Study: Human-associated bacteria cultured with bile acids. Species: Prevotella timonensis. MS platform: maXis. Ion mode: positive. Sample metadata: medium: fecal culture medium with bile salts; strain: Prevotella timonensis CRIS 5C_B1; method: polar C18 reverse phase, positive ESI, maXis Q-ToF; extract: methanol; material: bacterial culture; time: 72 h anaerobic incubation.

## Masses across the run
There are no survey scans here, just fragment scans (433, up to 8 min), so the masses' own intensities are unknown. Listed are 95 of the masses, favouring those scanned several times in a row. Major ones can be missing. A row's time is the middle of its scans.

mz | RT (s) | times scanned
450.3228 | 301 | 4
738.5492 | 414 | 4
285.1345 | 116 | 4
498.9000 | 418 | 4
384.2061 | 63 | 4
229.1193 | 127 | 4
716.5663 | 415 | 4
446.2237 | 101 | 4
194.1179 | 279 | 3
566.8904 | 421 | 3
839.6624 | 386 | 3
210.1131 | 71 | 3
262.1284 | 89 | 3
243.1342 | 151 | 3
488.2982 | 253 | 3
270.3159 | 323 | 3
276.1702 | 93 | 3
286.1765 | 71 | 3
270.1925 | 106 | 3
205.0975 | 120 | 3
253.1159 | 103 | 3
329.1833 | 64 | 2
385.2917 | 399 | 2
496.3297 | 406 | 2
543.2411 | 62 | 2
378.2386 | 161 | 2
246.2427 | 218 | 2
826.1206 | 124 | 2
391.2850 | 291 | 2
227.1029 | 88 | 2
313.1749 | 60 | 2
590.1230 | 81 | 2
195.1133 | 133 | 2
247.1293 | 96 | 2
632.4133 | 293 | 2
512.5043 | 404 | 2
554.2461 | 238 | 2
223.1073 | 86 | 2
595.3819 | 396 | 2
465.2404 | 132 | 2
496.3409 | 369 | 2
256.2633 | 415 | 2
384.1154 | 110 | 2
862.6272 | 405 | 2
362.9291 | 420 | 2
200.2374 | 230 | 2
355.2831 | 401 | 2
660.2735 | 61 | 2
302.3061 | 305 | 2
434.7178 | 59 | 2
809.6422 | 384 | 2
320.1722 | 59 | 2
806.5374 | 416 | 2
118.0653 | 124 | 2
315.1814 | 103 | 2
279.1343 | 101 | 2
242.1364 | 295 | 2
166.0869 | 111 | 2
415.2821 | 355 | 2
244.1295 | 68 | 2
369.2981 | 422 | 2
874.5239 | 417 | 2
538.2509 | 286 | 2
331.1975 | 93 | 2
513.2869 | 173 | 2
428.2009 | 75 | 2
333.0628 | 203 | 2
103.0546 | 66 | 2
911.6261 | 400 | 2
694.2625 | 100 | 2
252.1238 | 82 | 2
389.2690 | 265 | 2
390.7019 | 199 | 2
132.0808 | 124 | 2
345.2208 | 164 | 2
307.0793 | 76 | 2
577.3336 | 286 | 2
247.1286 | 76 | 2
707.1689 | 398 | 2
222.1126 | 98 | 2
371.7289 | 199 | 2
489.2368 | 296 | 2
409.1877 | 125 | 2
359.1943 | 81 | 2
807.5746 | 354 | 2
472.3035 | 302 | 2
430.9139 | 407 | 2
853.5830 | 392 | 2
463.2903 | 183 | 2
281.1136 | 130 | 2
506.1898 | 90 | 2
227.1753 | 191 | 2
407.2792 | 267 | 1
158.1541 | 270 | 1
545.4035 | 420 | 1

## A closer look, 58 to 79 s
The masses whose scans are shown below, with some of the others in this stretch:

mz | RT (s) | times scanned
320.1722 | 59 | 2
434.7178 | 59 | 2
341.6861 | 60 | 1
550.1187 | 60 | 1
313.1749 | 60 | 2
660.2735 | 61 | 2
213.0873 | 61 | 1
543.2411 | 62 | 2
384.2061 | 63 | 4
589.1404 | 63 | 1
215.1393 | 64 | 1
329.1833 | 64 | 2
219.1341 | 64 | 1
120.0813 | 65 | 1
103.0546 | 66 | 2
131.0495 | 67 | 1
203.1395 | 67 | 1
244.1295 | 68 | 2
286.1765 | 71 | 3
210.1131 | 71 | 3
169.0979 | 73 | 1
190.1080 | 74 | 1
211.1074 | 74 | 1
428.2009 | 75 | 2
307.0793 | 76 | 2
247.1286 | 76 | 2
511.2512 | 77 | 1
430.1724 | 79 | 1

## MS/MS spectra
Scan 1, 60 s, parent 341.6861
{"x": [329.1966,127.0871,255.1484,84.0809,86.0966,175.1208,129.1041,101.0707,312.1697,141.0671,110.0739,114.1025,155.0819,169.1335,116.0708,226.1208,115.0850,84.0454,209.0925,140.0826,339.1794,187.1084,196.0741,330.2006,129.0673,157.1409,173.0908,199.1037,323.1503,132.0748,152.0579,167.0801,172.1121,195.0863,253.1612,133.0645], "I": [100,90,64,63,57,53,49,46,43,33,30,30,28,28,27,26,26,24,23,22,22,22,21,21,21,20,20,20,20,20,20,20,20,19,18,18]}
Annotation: Fragments with one fitting formula: 127.0871 C6H11N2O+, 116.0708 C5H10NO2+, 101.0707 C4H9N2O+, 86.0966 C5H12N+, 84.0809 C5H10N+. Often a marker: 86.0966 (leucine or isoleucine immonium), 84.0809 (lysine or pipecolate immonium); isomers are possible.

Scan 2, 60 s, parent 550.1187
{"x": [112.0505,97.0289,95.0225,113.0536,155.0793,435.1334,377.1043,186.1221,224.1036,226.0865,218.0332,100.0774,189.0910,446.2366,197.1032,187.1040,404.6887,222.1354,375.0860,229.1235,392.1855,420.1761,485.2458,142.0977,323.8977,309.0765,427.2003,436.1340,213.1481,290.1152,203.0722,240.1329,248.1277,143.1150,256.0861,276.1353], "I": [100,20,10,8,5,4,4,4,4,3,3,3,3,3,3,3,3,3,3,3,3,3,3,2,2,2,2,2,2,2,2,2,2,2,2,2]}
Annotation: Ion formula probably C18H25N5O13P+. Confidence 0.62.
Annotated peaks: 97.0289 C5H5O2+; 112.0505 C4H6N3O+
Ranked candidates for C18H24N5O13P [M+H]+: Nc1ccn(C2OC(CO)C(OP(=O)(O)OCC3OC(n4ccc(=O)[nH]c4=O)C(O)C3O)C2O)c(=O)n1: 0.22; Nc1ccn(C2OC(COP(=O)(O)OC3C(CO)OC(n4ccc(=O)[nH]c4=O)C3O)C(O)C2O)c(=O)n1: 0.19; Nc1ccn(C2OC(COP(=O)(O)OC3C(O)C(CO)OC3n3ccc(=O)[nH]c3=O)C(O)C2O)c(=O)n1: 0.08; Nc1ccn(C2OC(CO)C(OP(=O)(O)C(O)C3OC(n4ccc(=O)[nH]c4=O)C(O)C3O)C2O)c(=O)n1: 0.04; Nc1ccn(C2OC(CO)C(C(OP(=O)(O)O)C3OC(n4ccc(=O)[nH]c4=O)C(O)C3O)C2O)c(=O)n1: 0.04; something else: 0.43

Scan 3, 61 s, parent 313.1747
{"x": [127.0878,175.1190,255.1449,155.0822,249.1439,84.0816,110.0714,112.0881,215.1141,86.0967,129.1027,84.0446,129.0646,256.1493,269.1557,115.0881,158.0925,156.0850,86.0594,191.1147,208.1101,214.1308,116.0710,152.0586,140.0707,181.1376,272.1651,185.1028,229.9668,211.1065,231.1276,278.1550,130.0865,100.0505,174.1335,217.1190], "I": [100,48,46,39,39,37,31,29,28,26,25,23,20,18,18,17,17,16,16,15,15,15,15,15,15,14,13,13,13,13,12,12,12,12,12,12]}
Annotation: Fragments with one fitting formula: 130.0865 C6H12NO2+, 129.1027 C6H13N2O+, 116.0710 C5H10NO2+, 86.0967 C5H12N+, 86.0594 C4H8NO+, 84.0816 C5H10N+, 84.0446 C4H6NO+. Often a marker: 86.0967 (leucine or isoleucine immonium), 84.0816 (lysine or pipecolate immonium), 84.0446 (glutamate or glutamine fragment); isomers are possible.

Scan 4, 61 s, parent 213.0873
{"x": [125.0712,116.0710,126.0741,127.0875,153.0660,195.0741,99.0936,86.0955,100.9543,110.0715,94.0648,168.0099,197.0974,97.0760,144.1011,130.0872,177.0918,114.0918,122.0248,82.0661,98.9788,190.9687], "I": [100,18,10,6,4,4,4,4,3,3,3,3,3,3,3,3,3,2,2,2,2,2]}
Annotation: Tentatively O=C(O)CC1NC(=O)C2CCCN2C1=O or a related isomer (C9H12N2O4, [M+H]+). Confidence 0.50. Likely class: Carboxylic acids and derivatives.
Annotated peaks: 116.0710 C5H10NO2+ (C4H3NO2 lost); 125.0712 C6H9N2O+ (C3H4O3 lost); 127.0875 C6H11N2O+ (C3H2O3 lost); 153.0660 C7H9N2O2+ (C2H4O2 lost)

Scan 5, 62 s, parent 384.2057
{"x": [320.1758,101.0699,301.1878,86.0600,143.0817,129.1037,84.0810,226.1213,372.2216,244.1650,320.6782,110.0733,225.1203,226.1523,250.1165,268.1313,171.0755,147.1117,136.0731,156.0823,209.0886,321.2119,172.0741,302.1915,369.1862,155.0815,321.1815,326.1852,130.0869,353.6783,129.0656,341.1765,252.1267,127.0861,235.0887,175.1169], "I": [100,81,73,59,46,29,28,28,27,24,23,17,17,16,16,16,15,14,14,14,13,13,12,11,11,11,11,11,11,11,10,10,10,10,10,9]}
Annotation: Fragments with one fitting formula: 130.0869 C6H12NO2+, 129.0656 C5H9N2O2+, 86.0600 C4H8NO+, 84.0810 C5H10N+. Often a marker: 84.0810 (lysine or pipecolate immonium); isomers are possible.

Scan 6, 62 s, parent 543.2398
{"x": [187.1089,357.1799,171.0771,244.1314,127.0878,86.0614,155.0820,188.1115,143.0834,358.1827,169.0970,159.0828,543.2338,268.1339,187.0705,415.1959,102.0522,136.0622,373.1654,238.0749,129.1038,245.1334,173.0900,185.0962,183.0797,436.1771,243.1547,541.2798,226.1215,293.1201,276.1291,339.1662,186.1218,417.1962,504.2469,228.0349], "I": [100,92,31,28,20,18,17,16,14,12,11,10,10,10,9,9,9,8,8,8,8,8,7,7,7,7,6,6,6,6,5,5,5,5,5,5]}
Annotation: Likely formula C22H34N6O10 ([M+H]+, ion C22H35N6O10+).

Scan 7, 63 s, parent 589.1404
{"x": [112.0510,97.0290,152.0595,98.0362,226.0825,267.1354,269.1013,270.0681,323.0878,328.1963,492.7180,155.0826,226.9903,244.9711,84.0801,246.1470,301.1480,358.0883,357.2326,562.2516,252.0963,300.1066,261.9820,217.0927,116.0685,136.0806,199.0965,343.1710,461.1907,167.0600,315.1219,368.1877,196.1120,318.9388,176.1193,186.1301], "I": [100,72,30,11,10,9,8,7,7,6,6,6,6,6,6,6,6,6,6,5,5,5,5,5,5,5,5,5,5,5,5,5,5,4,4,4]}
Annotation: Likely formula C19H25N8O12P ([M+H]+, ion C19H26N8O12P+). Confidence 0.80.
Annotated peaks: 84.0801 C5H10N+; 97.0290 C5H5O2+; 112.0510 C4H6N3O+; 155.0826 C5H16O3P+; 167.0600 C11H7N2+; 196.1120 C14H14N+; 343.1710 C13H23N6O5+
Ranked candidates for C19H25N8O12P [M+H]+: Nc1ccn(C2OC(COP(=O)(O)OC3C(CO)OC(n4cnc5c(=O)[nH]c(N)nc54)C3O)C(O)C2O)c(=O)n1: 0.32; Nc1ccn(C2OC(COP(=O)(O)OC3C(O)C(CO)OC3n3cnc4c(=O)[nH]c(N)nc43)C(O)C2O)c(=O)n1: 0.18; Nc1ccn(C2OC(CO)C(OP(=O)(O)OCC3OC(n4cnc5c(=O)[nH]c(N)nc54)C(O)C3O)C2O)c(=O)n1: 0.14; N=c1ccn(C2OC(CO)C(O)C2OP(=O)(O)OCC2OC(n3cnc4c(O)nc(=N)[nH]c43)C(O)C2O)c(O)n1: 0.04; Nc1ccn(C2OC(COP(=O)(O)OCC3OC(n4cnc5c(=O)[nH]c(N)nc54)C(O)C3O)C(O)C2O)c(=O)n1: 0.03; something else: 0.29

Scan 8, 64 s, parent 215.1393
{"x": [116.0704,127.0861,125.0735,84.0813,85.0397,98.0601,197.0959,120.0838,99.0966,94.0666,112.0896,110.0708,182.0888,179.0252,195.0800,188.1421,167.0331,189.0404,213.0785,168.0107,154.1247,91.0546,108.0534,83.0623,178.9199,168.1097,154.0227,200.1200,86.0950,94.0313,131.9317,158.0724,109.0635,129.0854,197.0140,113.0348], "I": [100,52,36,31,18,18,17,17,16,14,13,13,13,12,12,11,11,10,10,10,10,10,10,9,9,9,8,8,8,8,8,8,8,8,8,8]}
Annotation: Likely formula C10H18N2O3 ([M+H]+, ion C10H19N2O3+). Confidence 0.82.
Annotated peaks: 84.0813 C5H10N+; 85.0397 C3H5N2O+; 91.0546 C7H7+; 98.0601 C5H8NO+; 113.0348 C4H5N2O2+; 116.0704 C5H10NO2+ (C5H9NO lost); 127.0861 C6H11N2O+ (C4H8O2 lost)

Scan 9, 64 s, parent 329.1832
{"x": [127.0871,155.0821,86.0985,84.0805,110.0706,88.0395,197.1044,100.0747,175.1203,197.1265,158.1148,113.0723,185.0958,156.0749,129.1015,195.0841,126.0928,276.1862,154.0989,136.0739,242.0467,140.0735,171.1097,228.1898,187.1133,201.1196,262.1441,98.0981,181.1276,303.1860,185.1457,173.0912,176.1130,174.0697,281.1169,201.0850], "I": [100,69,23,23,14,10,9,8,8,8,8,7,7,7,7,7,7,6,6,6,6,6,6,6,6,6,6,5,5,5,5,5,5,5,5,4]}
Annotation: Likely formula C14H24N4O5 ([M+H]+, ion C14H25N4O5+). A better scan would help confirm this. Confidence 0.84.
Annotated peaks: 84.0805 C5H10N+; 88.0395 C3H6NO2+; 110.0706 C5H8N3+; 127.0871 C6H11N2O+; 129.1015 C6H13N2O+; 155.0821 C7H11N2O2+; 173.0912 C7H13N2O3+
Ranked candidates for C14H24N4O5 [M+H]+: CC(C)C(NC(=O)C1CCCN1C(=O)CN)C(=O)NCC(=O)O (in silico): 0.14; something else: 0.86

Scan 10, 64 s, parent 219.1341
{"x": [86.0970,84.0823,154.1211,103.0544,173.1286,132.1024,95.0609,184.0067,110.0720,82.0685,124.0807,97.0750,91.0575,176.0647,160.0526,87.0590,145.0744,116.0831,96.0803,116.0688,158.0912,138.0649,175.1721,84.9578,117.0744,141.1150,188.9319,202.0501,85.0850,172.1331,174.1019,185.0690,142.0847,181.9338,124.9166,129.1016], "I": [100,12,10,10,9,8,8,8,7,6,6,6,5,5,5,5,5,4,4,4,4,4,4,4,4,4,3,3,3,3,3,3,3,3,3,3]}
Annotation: Tentatively Serylleucine, CC(C)CC(NC(=O)C(N)CO)C(=O)O or a related isomer (C9H18N2O4, [M+H]+). Confidence 0.56.
Annotated peaks: 86.0970 C5H12N+; 95.0609 C5H7N2+; 96.0803 C6H10N+; 97.0750 C5H9N2+; 103.0544 C8H7+; 132.1024 C6H14NO2+ (C3H5NO2 lost); 173.1286 C8H17N2O2+ (CH2O2 lost)

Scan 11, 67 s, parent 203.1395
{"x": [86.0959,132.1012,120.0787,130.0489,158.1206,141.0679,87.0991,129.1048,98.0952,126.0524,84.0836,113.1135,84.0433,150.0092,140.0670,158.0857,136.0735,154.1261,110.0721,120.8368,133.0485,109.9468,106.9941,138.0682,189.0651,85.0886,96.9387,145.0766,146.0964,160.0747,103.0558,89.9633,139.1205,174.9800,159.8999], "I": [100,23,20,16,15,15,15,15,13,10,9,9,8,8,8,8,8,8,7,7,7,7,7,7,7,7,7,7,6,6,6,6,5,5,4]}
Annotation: Likely formula C9H18N2O3 ([M+H]+, ion C9H19N2O3+). Confidence 0.80.
Annotated peaks: 86.0959 C5H12N+; 130.0489 C5H8NO3+ (C4H11N lost); 132.1012 C6H14NO2+ (C3H5NO lost)
Ranked candidates for C9H18N2O3 [M+H]+: 2-(3-aminopropanoylamino)-3-methylpentanoic acid, CCC(C)C(NC(=O)CCN)C(=O)O: 0.07; Ala-Ile, CCC(C)C(NC(=O)C(C)N)C(=O)O: 0.05; Ala-Leu, CC(C)CC(NC(=O)C(C)N)C(=O)O: 0.04; something else: 0.84

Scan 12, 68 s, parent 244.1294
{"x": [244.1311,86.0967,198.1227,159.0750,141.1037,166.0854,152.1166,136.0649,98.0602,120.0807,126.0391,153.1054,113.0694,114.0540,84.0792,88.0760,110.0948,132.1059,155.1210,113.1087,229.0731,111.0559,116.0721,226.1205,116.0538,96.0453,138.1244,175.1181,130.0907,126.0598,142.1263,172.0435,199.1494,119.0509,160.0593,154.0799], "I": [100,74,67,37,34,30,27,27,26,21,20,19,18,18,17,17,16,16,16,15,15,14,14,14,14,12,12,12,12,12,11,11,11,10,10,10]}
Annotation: Neutral losses: CH2O2 to 198.1227. Fragments with one fitting formula: 120.0807 C8H10N+, 111.0559 C5H7N2O+, 98.0602 C5H8NO+, 96.0453 C5H6NO+, 88.0760 C4H10NO+, 86.0967 C5H12N+. Often a marker: 120.0807 (phenylalanine immonium), 86.0967 (leucine or isoleucine immonium); isomers are possible.

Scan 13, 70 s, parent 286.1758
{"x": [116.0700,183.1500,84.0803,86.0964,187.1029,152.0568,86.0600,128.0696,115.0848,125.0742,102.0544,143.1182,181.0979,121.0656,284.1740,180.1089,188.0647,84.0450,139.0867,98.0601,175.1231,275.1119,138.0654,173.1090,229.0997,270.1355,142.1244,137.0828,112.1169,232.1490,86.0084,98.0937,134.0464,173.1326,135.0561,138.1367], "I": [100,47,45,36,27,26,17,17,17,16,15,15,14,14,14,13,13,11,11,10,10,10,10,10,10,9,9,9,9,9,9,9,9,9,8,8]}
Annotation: Likely formula C13H23N3O4 ([M+H]+, ion C13H24N3O4+). A better scan would help confirm this. Confidence 0.75.
Annotated peaks: 84.0450 C4H6NO+; 84.0803 C5H10N+; 86.0600 C4H8NO+; 86.0964 C5H12N+; 98.0601 C5H8NO+; 102.0544 C4H8NO2+; 116.0700 C5H10NO2+; 121.0656 C8H9O+; 128.0696 C6H10NO2+; 135.0561 C7H7N2O+; 138.0654 C6H8N3O+; 139.0867 C7H11N2O+; 143.1182 C7H15N2O+; 175.1231 C11H15N2+; 181.0979 C9H13N2O2+; 183.1500 C10H19N2O+
Ranked candidates for C13H23N3O4 [M+H]+: CC(C)CC(N)C(=O)NCC(=O)N1CCCC1C(=O)O: 0.18; Val-Ala-Pro, CC(NC(=O)C(N)C(C)C)C(=O)N1CCCC1C(=O)O: 0.09; Gly-Leu-Pro, CC(C)CC(NC(=O)CN)C(=O)N1CCCC1C(=O)O: 0.07; Ile-Gly-Pro, CCC(C)C(N)C(=O)NCC(=O)N1CCCC1C(=O)O: 0.05; Gly-Ile-Pro, CCC(C)C(NC(=O)CN)C(=O)N1CCCC1C(=O)O: 0.05; something else: 0.56

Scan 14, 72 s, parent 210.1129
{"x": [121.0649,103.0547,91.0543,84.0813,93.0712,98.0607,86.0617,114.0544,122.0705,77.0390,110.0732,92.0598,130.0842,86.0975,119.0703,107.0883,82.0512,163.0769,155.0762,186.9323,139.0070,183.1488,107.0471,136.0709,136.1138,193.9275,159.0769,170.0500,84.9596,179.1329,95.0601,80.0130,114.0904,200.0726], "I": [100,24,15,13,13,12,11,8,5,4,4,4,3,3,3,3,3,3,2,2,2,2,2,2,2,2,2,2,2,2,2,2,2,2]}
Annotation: Likely formula C11H15NO3 ([M+H]+, ion C11H16NO3+). Confidence 0.87.
Annotated peaks: 77.0390 C6H5+; 84.0813 C5H10N+; 91.0543 C7H7+; 98.0607 C5H8NO+; 103.0547 C8H7+; 114.0544 C5H8NO2+ (C6H8O lost); 121.0649 C8H9O+ (C3H7NO2 lost)

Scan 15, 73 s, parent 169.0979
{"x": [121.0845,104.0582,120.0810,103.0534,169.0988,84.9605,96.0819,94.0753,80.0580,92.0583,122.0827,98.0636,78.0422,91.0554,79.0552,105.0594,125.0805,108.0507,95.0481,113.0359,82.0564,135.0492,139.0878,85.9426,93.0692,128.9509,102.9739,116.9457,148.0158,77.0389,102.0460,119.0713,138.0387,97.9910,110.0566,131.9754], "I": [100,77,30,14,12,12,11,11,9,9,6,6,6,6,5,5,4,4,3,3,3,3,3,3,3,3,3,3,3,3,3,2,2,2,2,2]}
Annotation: Ion formula probably C8H13N2O2+.

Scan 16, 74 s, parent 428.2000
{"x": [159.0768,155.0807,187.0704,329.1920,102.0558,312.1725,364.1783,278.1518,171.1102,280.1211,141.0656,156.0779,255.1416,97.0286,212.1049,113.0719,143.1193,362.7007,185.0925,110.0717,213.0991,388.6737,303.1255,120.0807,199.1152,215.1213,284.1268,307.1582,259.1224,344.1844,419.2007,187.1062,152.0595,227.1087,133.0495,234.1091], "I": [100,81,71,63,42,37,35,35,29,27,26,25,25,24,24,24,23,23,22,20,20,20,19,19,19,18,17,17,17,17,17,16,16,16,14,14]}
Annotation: Fragments with one fitting formula: 141.0656 C6H9N2O2+, 120.0807 C8H10N+, 102.0558 C4H8NO2+, 97.0286 C5H5O2+. Often a marker: 120.0807 (phenylalanine immonium); isomers are possible.

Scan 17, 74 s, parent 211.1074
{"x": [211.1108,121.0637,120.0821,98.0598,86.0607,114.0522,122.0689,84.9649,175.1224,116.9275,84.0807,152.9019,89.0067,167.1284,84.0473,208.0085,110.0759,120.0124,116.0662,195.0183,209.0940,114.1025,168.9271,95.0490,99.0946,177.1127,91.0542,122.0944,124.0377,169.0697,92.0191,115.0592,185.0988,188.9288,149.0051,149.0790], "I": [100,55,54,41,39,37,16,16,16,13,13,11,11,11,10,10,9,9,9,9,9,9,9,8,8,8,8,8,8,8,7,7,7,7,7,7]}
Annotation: Fragments with one fitting formula: 91.0542 C7H7+, 86.0607 C4H8NO+, 84.0807 C5H10N+. Often a marker: 84.0807 (lysine or pipecolate immonium); isomers are possible.

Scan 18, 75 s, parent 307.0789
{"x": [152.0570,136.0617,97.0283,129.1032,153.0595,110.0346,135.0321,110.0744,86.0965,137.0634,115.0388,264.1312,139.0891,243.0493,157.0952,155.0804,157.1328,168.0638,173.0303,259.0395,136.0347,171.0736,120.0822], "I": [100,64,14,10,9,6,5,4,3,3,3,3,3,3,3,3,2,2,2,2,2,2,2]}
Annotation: Fragments with one fitting formula: 110.0346 C4H4N3O+. Tentative formulas, best first: C11H11N6O5+, score 0.24.

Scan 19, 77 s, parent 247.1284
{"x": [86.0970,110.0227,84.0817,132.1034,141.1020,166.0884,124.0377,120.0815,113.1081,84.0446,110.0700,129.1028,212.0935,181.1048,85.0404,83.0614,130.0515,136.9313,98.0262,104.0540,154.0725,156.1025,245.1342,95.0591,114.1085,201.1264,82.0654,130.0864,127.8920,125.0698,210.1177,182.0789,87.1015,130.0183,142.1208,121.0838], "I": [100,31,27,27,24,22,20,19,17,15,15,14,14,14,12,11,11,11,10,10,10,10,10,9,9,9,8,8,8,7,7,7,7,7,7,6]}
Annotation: Likely formula C10H18N2O5 ([M+H]+, ion C10H19N2O5+). Confidence 0.79. Likely class: Carboxylic acids and derivatives.
Annotated peaks: 82.0654 C5H8N+; 84.0446 C4H6NO+; 84.0817 C5H10N+; 85.0404 C3H5N2O+; 86.0970 C5H12N+; 110.0227 C5H4NO2+; 113.1081 C6H13N2+; 120.0815 C8H10N+; 129.1028 C6H13N2O+; 130.0515 C8H6N2+•; 130.0864 C6H12NO2+; 141.1020 C7H13N2O+; 156.1025 C8H14NO2+ (C2H5NO3 lost)
Ranked candidates for C10H18N2O5 [M+H]+: aspartylleucine, CC(C)CC(NC(=O)C(N)CC(=O)O)C(=O)O: 0.15; Asp-Ile, CCC(C)C(NC(=O)C(N)CC(=O)O)C(=O)O: 0.05; Leu-Asp, CC(C)CC(N)C(=O)NC(CC(=O)O)C(=O)O: 0.04; something else: 0.76

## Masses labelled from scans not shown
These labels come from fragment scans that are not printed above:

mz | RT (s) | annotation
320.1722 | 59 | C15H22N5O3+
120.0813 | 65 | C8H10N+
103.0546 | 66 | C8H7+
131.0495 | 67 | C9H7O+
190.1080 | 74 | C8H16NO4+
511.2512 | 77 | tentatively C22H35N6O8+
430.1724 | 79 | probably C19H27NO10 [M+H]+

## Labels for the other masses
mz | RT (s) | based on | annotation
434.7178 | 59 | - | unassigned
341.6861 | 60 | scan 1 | unassigned
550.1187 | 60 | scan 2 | tentatively C18H25N5O13P+
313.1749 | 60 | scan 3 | unassigned
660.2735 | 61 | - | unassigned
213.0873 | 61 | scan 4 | tentatively O=C(O)CC1NC(=O)C2CCCN2C1=O or an isomer, C9H12N2O4 [M+H]+
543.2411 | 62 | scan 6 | probably C22H34N6O10 [M+H]+
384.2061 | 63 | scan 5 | unassigned
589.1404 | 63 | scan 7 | probably C19H25N8O12P [M+H]+
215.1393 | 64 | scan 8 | probably C10H18N2O3 [M+H]+
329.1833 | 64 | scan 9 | probably C14H24N4O5 [M+H]+
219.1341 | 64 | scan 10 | tentatively Serylleucine or an isomer, C9H18N2O4 [M+H]+
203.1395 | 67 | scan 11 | probably C9H18N2O3 [M+H]+
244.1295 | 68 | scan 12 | unassigned
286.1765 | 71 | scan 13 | probably C13H23N3O4 [M+H]+
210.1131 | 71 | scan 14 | probably C11H15NO3 [M+H]+
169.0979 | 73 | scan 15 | tentatively C8H13N2O2+
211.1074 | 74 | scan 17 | unassigned
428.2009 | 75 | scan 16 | unassigned
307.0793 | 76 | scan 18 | unassigned
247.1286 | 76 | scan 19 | probably C10H18N2O5 [M+H]+